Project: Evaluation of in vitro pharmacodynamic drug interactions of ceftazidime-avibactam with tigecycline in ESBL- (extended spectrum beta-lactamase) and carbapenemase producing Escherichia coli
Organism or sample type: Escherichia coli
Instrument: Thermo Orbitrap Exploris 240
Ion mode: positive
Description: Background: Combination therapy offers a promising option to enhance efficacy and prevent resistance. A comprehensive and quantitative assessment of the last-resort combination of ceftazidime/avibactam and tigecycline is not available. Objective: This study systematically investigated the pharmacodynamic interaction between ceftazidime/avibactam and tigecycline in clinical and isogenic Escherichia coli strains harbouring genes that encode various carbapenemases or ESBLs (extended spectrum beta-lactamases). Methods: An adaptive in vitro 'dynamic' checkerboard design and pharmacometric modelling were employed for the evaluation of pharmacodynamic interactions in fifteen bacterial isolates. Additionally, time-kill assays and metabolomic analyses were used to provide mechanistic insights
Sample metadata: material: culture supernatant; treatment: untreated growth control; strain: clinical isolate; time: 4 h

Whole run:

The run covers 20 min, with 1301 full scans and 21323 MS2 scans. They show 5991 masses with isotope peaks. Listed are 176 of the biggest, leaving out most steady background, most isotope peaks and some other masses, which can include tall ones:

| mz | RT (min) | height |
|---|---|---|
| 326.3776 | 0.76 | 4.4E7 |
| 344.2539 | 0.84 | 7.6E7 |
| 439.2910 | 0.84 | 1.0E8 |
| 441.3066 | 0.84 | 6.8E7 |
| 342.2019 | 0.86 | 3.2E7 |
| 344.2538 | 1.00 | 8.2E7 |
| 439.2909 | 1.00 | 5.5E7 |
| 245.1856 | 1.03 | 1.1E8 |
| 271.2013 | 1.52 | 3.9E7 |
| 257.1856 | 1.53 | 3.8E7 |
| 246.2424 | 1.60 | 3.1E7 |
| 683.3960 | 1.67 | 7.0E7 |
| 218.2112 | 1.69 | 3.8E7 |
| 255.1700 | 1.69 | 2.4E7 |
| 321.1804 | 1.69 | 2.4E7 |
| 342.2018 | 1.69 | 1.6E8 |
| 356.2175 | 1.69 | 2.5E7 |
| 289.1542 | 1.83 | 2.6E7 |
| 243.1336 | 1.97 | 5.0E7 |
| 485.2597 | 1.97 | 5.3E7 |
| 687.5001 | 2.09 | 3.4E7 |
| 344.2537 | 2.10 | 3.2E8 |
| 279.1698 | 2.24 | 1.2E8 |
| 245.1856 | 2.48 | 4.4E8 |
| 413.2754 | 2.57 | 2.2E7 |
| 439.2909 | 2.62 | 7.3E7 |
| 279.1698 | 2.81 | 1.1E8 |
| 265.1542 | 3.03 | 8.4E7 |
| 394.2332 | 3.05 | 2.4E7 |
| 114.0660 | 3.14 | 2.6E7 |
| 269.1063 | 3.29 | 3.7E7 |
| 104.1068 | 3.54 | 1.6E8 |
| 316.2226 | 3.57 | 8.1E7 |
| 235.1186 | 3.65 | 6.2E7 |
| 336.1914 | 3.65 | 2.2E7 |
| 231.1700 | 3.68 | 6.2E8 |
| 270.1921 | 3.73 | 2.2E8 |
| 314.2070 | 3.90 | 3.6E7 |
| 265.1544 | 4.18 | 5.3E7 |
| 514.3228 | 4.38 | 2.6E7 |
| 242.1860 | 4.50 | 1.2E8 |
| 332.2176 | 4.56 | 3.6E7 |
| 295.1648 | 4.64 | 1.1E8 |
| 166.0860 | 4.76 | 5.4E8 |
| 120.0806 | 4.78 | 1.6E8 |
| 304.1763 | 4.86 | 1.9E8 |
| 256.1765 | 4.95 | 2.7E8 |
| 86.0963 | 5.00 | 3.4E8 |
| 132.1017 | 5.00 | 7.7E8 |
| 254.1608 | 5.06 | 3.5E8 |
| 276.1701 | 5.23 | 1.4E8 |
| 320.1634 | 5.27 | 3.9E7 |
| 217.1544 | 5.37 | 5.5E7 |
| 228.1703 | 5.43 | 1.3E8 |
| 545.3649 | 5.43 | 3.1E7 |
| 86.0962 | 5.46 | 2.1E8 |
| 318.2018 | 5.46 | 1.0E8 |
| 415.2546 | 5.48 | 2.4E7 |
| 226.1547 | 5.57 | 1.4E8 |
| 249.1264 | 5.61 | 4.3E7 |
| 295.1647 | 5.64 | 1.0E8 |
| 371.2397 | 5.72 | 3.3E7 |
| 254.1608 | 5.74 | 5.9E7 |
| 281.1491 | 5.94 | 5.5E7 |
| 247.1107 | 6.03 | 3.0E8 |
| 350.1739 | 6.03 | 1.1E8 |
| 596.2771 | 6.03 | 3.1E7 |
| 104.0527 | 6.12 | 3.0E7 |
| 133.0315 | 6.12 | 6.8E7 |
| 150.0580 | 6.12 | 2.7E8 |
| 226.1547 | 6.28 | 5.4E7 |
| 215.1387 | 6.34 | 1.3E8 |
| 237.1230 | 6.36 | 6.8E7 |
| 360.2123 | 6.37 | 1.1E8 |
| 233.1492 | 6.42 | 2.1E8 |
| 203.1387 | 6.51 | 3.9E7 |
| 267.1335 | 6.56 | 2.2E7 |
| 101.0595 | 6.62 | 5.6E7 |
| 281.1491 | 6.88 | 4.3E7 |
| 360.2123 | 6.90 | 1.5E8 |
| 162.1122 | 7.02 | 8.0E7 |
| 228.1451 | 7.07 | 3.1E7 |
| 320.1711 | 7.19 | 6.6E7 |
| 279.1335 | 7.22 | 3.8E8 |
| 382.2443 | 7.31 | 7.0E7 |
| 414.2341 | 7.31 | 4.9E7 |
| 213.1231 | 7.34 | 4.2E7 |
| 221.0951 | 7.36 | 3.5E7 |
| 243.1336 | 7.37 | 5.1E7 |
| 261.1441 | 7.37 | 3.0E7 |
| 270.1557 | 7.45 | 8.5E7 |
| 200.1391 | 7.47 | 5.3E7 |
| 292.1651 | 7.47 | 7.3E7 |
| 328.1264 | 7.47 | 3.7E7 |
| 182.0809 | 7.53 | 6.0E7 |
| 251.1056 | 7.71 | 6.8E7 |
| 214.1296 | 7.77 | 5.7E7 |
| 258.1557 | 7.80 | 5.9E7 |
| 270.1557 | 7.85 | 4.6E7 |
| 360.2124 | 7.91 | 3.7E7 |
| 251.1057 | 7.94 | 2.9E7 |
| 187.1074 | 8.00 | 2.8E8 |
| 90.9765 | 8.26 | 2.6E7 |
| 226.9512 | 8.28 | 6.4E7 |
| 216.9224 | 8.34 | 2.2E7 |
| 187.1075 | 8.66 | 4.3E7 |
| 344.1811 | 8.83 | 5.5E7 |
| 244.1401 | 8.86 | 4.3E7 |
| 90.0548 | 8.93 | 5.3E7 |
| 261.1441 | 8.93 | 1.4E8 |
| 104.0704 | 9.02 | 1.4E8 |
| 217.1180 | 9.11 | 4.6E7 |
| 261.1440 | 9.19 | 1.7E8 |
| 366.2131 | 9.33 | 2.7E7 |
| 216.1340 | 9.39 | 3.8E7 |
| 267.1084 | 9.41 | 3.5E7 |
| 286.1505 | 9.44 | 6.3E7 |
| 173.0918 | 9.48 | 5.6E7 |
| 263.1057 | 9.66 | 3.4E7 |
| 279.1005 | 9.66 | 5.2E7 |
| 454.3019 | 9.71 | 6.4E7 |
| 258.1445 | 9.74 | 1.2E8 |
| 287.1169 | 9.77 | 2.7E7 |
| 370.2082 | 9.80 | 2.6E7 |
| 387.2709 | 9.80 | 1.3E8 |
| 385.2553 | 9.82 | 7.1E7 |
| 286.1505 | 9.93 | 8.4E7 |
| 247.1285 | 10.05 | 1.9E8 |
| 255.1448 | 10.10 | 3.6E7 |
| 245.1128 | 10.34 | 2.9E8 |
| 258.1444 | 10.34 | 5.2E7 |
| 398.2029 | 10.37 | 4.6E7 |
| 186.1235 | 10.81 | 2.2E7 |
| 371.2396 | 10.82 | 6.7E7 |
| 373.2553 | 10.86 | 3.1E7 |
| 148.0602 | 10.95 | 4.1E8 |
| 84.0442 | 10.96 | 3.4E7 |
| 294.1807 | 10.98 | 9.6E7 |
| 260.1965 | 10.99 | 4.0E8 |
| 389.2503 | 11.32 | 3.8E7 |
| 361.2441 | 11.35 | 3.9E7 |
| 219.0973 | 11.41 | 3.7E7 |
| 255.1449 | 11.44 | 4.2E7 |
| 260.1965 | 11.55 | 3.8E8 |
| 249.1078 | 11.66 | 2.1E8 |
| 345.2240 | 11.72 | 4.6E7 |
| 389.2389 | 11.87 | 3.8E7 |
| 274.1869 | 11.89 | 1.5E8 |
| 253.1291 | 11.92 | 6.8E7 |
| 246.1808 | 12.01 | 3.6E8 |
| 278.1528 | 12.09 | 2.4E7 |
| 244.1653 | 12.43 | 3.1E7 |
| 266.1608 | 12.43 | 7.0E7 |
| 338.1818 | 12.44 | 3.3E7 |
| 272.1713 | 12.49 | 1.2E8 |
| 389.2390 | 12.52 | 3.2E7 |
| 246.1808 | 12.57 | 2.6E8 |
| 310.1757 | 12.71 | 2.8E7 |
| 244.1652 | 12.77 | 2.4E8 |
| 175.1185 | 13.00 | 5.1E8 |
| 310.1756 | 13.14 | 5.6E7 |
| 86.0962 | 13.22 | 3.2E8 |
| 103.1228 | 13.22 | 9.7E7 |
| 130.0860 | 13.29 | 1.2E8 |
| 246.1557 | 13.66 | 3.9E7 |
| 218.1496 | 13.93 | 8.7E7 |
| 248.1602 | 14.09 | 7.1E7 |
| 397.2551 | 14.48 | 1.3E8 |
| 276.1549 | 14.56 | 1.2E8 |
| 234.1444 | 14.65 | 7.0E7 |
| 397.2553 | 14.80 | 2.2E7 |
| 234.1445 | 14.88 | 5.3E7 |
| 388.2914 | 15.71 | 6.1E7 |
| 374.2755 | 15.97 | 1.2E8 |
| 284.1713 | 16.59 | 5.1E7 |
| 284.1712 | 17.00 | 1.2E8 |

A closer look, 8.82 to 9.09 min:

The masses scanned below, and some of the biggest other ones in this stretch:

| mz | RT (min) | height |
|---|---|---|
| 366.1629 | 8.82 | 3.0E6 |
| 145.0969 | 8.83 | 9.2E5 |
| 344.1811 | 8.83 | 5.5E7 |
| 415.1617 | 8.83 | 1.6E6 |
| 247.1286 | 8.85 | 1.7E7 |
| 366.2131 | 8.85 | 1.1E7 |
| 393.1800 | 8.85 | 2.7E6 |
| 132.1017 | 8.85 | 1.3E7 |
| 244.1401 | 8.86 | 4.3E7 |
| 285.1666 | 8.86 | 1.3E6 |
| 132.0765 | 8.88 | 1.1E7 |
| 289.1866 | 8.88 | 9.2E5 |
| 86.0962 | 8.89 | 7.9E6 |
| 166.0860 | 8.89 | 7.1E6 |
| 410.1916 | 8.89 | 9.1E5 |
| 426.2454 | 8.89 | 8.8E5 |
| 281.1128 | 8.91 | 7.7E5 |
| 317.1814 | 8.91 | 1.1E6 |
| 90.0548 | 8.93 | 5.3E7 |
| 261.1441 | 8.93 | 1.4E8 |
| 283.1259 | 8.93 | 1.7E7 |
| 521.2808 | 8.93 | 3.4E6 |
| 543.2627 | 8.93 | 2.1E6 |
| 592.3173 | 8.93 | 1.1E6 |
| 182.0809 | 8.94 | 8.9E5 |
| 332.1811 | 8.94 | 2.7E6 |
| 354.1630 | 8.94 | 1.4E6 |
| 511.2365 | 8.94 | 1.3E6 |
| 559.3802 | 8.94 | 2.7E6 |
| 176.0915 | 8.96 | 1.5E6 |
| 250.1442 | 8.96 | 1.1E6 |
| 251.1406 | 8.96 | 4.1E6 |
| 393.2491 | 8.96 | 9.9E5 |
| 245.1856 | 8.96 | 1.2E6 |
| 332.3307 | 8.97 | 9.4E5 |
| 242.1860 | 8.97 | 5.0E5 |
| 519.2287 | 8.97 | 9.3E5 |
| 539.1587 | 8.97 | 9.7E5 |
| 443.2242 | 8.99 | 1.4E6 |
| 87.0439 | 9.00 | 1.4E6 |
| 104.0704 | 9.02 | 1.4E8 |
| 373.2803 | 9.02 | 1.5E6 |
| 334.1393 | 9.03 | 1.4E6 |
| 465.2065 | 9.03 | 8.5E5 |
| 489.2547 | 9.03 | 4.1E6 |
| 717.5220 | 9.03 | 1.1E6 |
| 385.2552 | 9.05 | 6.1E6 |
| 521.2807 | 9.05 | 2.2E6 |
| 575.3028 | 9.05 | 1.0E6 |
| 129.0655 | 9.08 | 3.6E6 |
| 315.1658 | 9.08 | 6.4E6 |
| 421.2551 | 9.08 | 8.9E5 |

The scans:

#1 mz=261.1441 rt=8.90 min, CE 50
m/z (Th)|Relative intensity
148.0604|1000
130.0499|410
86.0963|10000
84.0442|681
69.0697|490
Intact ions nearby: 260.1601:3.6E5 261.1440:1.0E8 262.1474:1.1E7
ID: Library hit: Leu-Glu; C11H20N2O5; [M+H]+; CC(C)CC(N)C(=O)NC(CCC(=O)O)C(=O)O. Alternative with the same formula: Isoleucylglutamate (CCC(C)C(N)C(=O)NC(CCC(=O)O)C(=O)O). (Organic acids and derivatives > Carboxylic acids and derivatives)

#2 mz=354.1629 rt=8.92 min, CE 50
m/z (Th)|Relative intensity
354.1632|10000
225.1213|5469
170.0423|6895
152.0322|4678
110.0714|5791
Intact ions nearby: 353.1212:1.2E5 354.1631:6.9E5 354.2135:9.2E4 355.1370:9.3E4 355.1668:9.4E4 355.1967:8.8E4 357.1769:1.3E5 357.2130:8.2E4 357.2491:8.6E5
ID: Likely formula C14H25N3O6 ([M+Na]+, ion C14H25N3NaO6+). (p = 1.00)

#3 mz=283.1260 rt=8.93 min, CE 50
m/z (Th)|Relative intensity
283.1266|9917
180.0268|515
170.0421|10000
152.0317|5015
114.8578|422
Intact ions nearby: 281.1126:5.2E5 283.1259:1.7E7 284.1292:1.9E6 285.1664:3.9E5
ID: Comes out with scan 1, and together they fit one molecule, C11H20N2O5, as [M+H]+ there and [M+Na]+ here. So this ion is probably C11H20N2NaO5+.
Possible structures for C11H20N2O5 [M+Na]+ (probability):
  0.12 Leu-Glu, CC(C)CC(N)C(=O)NC(CCC(=O)O)C(=O)O
  0.04 Isoleucylglutamate, CCC(C)C(N)C(=O)NC(CCC(=O)O)C(=O)O
  0.84 not listed

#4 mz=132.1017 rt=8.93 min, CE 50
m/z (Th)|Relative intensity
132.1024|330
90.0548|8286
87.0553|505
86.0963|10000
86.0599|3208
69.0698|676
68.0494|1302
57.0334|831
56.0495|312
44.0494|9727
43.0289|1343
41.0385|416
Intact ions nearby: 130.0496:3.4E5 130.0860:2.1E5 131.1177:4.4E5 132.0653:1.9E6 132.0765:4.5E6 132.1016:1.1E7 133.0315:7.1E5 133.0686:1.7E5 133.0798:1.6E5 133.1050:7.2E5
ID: Composition C6H14NO2+; not identified further. (p = 1.00) Class: Carboxylic acids and derivatives. May be an in-source fragment.

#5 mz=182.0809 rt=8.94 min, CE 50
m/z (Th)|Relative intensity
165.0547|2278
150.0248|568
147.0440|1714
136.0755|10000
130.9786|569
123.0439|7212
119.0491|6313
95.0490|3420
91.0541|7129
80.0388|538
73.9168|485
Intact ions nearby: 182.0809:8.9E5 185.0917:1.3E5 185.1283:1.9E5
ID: [M+H]+ of Tyrosine (C9H11NO3); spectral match. NC(Cc1ccc(O)cc1)C(=O)O. Compound class: Organic acids and derivatives > Carboxylic acids and derivatives.

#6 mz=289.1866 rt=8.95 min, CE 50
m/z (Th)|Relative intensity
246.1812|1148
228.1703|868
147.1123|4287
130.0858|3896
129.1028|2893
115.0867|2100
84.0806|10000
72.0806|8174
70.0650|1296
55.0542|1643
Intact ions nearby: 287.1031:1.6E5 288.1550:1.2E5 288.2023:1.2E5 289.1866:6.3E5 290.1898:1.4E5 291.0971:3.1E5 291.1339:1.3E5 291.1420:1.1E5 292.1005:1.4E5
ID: Likely formula C12H24N4O4 ([M+H]+, ion C12H25N4O4+). (p = 1.00). Class: Carboxylic acids and derivatives.
Possible structures for C12H24N4O4 [M+H]+ (probability):
  0.15 CC(C)C(NC(N)=O)C(=O)NC(CCCCN)C(=O)O (in silico)
  0.85 not listed

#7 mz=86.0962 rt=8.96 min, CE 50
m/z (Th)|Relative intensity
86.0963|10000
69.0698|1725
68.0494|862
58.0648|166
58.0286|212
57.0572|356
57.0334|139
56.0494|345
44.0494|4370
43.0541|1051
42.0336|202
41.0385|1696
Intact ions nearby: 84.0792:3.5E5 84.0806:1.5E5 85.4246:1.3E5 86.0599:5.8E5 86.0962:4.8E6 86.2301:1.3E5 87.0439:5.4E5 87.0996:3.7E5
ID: Composition C5H12N+; not identified further. (p = 1.00)

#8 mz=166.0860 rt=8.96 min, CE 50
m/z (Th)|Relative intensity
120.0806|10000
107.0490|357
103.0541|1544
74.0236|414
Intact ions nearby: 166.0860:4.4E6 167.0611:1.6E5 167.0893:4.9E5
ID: C9H11NO2, seen as [M+H]+. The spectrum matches Phenylalanine, NC(Cc1ccccc1)C(=O)O (MSI level 2). Belongs to Organic acids and derivatives > Carboxylic acids and derivatives.

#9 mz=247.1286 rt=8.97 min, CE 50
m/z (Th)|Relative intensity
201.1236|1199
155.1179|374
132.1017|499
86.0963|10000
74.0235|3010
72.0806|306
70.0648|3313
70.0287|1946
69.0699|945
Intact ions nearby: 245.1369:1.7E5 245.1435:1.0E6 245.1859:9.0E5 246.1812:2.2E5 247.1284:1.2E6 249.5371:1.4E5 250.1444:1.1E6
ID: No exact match. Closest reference: gamma-Glutamyl-2-aminobutyric acid, CCC(NC(=O)CCC(N)C(=O)O)C(=O)O ([M+H]+ 233.1132), shifted by +14.0157 (+CH2). Ion C10H19N2O5+, neutral C10H18N2O5. The scaffold is a hypothesis.

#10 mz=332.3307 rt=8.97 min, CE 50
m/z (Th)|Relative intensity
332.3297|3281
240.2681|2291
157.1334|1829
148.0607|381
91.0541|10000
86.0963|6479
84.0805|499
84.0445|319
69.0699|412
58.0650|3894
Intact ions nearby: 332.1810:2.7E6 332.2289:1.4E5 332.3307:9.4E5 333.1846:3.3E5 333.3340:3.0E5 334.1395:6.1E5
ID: [M]+ of C23H42N: Benzyl-dimethyl-tetradecylammonium, CCCCCCCCCCCCCC[N+](C)(C)Cc1ccccc1, or an isomer much like it. (p = 0.95) Class: Benzene and substituted derivatives.

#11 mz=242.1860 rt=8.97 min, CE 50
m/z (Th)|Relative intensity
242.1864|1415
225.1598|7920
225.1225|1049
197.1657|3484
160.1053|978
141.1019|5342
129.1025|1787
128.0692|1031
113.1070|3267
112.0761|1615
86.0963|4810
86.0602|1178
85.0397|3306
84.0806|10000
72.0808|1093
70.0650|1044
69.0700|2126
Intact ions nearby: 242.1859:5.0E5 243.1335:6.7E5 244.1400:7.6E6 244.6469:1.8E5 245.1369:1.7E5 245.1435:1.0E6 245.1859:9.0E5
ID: Likely formula C12H23N3O2 ([M+H]+, ion C12H24N3O2+). (p = 0.73).
Possible structures for C12H23N3O2 [M+H]+ (probability):
  0.23 3-(4-aminobutyl)-6-(2-methylpropyl)piperazine-2,5-dione, CC(C)CC1NC(=O)C(CCCCN)NC1=O
  0.04 3-(4-aminobutyl)-6-[(2S)-butan-2-yl]piperazine-2,5-dione, CCC(C)C1NC(=O)C(CCCCN)NC1=O (in silico)
  0.73 not listed

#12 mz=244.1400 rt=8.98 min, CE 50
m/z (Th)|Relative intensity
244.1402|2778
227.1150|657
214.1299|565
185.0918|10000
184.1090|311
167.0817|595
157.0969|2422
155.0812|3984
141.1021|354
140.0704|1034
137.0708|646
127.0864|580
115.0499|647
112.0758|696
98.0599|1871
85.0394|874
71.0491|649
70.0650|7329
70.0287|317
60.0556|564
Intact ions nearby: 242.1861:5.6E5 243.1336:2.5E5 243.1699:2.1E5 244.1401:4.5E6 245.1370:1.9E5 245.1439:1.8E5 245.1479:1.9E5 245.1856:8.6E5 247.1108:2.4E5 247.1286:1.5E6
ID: Likely formula C9H17N5O3 ([M+H]+, ion C9H18N5O3+). (p = 0.99) Class: Carboxylic acids and derivatives.

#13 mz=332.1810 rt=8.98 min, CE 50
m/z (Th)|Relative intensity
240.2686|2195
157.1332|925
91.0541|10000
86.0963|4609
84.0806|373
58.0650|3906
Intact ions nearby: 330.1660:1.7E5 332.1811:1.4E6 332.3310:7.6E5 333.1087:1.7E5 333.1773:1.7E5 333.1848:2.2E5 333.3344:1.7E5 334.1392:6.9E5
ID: Appears at about the same time as scan 2, and the two masses fit one molecule, C14H25N3O6, as [M+Na]+ there and [M+H]+ here. That would make the ion C14H26N3O6+.
Possible structures for C14H25N3O6 [M+H]+ (probability):
  0.27 Ile-Ala-Glu, CCC(C)C(N)C(=O)NC(C)C(=O)NC(CCC(=O)O)C(=O)O
  0.13 Ala-Ile-Glu, CCC(C)C(NC(=O)C(C)N)C(=O)NC(CCC(=O)O)C(=O)O
  0.60 not listed

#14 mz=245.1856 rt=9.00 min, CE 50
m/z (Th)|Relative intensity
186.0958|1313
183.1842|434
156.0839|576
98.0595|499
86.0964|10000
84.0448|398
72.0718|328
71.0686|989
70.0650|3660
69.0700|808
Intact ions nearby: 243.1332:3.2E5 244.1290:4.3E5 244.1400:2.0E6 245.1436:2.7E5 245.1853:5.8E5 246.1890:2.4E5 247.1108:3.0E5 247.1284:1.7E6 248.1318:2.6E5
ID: Fragments with one fitting formula: 86.0964 C5H12N+, 70.0650 C4H8N+, 69.0700 C5H9+.

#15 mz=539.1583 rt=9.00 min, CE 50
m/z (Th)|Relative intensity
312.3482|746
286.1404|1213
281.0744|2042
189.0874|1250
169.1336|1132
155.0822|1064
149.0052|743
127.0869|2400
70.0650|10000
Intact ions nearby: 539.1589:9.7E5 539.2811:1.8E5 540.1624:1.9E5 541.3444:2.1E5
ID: Fragments with one fitting formula: 169.1336 C9H17N2O+, 127.0869 C6H11N2O+, 70.0650 C4H8N+.

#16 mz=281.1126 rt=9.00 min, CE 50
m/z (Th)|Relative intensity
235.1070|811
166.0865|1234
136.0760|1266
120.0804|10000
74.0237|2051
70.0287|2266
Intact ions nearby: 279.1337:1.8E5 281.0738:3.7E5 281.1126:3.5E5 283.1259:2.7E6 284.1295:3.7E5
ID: Likely formula C13H16N2O5 ([M+H]+, ion C13H17N2O5+). (p = 0.99) The spectrum may be mixed.
Possible structures for C13H16N2O5 [M+H]+ (probability):
  0.12 beta-aspartyl-phenylalanine, NC(CC(=O)NC(Cc1ccccc1)C(=O)O)C(=O)O
  0.09 Asp-Phe, NC(CC(=O)O)C(=O)NC(Cc1ccccc1)C(=O)O
  0.79 not listed

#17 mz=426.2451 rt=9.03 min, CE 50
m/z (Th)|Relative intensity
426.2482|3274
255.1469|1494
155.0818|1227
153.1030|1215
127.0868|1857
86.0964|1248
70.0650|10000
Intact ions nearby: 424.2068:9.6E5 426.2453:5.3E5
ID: Ion formula probably C18H32N7O5+. (p = 0.61).
Possible structures for C18H31N7O5 [M+H]+ (probability):
  0.07 NCC(=O)N1CCCC1C(=O)NC(CCCN=C(N)N)C(=O)N1CCCC1C(=O)O
  0.06 N=C(N)NCCCC(NC(=O)C1CCCN1C(=O)C1CCCN1C(=O)CN)C(=O)O (in silico)
  0.87 not listed

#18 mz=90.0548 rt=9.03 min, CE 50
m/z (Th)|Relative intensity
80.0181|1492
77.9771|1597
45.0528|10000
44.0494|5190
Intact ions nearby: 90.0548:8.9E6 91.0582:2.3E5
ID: Mass differences fit CH2O2 to 44.0494. Composition C3H8NO2+; not identified further. May be an in-source fragment. Much of the strong signal is not assigned to this ion.

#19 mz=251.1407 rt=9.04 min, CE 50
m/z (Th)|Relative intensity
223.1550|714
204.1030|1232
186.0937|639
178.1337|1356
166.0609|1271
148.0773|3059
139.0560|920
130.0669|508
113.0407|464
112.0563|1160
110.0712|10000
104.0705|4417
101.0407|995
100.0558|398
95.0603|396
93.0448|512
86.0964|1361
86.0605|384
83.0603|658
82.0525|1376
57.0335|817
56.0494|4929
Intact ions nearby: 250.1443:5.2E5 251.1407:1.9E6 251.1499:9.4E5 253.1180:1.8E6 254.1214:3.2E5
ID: Fragments with one fitting formula: 104.0705 C4H10NO2+, 86.0964 C5H12N+, 83.0603 C4H7N2+, 57.0335 C3H5O+, 56.0494 C3H6N+.

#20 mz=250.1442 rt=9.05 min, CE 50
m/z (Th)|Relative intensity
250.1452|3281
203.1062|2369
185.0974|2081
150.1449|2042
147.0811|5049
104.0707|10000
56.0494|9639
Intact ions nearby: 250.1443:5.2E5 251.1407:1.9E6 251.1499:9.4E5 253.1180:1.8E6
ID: Fragments with one fitting formula: 104.0707 C4H10NO2+, 56.0494 C3H6N+.

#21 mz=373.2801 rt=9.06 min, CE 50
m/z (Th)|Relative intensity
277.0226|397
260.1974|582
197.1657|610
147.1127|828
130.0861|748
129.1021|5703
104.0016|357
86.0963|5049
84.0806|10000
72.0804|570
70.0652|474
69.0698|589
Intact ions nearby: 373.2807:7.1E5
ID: Tentatively Leu-Lys-Leu, CC(C)CC(N)C(=O)NC(CCCCN)C(=O)NC(CC(C)C)C(=O)O or a related isomer (C18H36N4O4, [M+H]+). (p = 0.52) Class: Polypeptides.

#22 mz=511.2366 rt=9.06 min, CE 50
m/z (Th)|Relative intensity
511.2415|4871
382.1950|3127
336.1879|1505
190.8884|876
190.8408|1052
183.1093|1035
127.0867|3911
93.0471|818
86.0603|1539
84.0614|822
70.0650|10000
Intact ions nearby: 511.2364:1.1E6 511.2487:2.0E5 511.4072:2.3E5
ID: Mass differences fit C5H7NO3 to 382.1950. Likely formula C21H36N4O9 ([M+Na]+, ion C21H36N4NaO9+). (p = 0.75)

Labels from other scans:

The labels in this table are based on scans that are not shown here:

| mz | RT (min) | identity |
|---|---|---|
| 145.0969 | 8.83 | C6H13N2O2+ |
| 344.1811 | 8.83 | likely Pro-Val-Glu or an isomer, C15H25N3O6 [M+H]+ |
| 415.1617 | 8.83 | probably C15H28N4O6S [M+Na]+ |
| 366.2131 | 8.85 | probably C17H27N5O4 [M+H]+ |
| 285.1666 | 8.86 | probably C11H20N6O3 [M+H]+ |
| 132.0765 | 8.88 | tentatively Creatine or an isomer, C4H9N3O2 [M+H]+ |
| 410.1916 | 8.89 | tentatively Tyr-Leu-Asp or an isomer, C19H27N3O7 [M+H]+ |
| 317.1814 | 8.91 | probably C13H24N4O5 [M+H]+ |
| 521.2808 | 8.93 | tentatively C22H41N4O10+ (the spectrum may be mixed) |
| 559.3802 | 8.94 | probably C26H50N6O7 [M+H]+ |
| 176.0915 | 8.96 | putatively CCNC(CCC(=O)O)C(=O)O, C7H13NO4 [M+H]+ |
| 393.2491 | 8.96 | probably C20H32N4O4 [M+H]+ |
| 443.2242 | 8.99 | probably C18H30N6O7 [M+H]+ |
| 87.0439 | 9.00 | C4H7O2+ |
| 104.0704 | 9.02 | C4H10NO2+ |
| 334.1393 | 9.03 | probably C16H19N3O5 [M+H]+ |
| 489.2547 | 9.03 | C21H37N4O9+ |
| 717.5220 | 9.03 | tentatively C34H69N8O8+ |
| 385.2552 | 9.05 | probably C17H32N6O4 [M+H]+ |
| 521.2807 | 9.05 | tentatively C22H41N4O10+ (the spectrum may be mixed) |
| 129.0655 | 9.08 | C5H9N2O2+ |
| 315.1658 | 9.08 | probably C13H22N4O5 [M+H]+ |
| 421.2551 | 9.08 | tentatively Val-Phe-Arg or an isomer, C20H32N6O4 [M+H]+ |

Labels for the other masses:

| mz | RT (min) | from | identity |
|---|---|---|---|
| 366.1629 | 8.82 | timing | probably [M+Na]+ of the molecule that gives 344.1811 (likely Pro-Val-Glu or an isomer) |
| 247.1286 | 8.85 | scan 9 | probably C10H18N2O5 [M+H]+ |
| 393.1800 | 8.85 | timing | probably [M+H]+ of the molecule that gives 415.1617 (C15H28N4O6S) |
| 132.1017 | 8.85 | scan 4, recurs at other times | C6H14NO2+ (perhaps background, or a peak's tail) |
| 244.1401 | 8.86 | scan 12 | probably C9H17N5O3 [M+H]+ |
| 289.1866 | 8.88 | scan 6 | probably C12H24N4O4 [M+H]+ |
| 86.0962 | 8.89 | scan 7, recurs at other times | C5H12N+ (perhaps background, or a peak's tail) |
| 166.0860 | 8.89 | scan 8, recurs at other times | putatively Phenylalanine, C9H11NO2 [M+H]+ (perhaps background, or a peak's tail) |
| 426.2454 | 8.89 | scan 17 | tentatively C18H32N7O5+ |
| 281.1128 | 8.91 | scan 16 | probably C13H16N2O5 [M+H]+ (the spectrum may be mixed) |
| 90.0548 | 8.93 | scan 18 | probably C3H8NO2+ (the spectrum may be mixed) |
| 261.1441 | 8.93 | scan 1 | putatively Leu-Glu or an isomer, C11H20N2O5 [M+H]+ |
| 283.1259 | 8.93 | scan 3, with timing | probably [M+Na]+ of the molecule that gives 261.1441 (putatively Leu-Glu or an isomer) |
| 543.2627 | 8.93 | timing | probably [2M+Na]+ of the molecule that gives 261.1441 (putatively Leu-Glu or an isomer) |
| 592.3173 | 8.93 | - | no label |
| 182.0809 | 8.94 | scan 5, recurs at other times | putatively Tyrosine, C9H11NO3 [M+H]+ (perhaps background, or a peak's tail) |
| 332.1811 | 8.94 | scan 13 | probably C14H25N3O6 [M+H]+ |
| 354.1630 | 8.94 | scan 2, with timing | probably [M+Na]+ of the molecule that gives 332.1811 (C14H25N3O6) |
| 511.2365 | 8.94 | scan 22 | probably C21H36N4O9 [M+Na]+ |
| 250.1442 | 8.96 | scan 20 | no label |
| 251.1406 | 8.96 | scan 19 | no label |
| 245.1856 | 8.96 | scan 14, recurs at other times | no label (perhaps background, or a peak's tail) |
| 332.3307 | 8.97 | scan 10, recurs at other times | Benzyl-dimethyl-tetradecylammonium or an isomer, C23H42N [M]+, usually a lab contaminant (perhaps background, or a peak's tail) |
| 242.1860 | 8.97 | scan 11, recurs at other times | probably C12H23N3O2 [M+H]+ (perhaps background, or a peak's tail) |
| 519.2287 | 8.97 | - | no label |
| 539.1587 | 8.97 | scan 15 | no label |
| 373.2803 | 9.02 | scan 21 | tentatively Leu-Lys-Leu or an isomer, C18H36N4O4 [M+H]+ |
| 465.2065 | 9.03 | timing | probably [M+Na]+ of the molecule that gives 443.2242 (C18H30N6O7) |
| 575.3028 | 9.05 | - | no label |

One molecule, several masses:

- At 8.83 min, 2 masses probably come from one molecule, likely Pro-Val-Glu or an isomer (C15H25N3O6): 344.1811 [M+H]+ and 366.1629 [M+Na]+.
- At 8.83 min, 2 masses probably come from one molecule, C15H28N4O6S: 415.1617 [M+Na]+ and 393.1800 [M+H]+.
- At 8.93 min, 3 masses probably come from one molecule, putatively Leu-Glu or an isomer (C11H20N2O5): 261.1441 [M+H]+, 283.1259 [M+Na]+ and 543.2627 [2M+Na]+.
- At 8.94 min, 2 masses probably come from one molecule, C14H25N3O6: 332.1811 [M+H]+ and 354.1630 [M+Na]+.
- At 8.99 min, 2 masses probably come from one molecule, C18H30N6O7: 443.2242 [M+H]+ and 465.2065 [M+Na]+.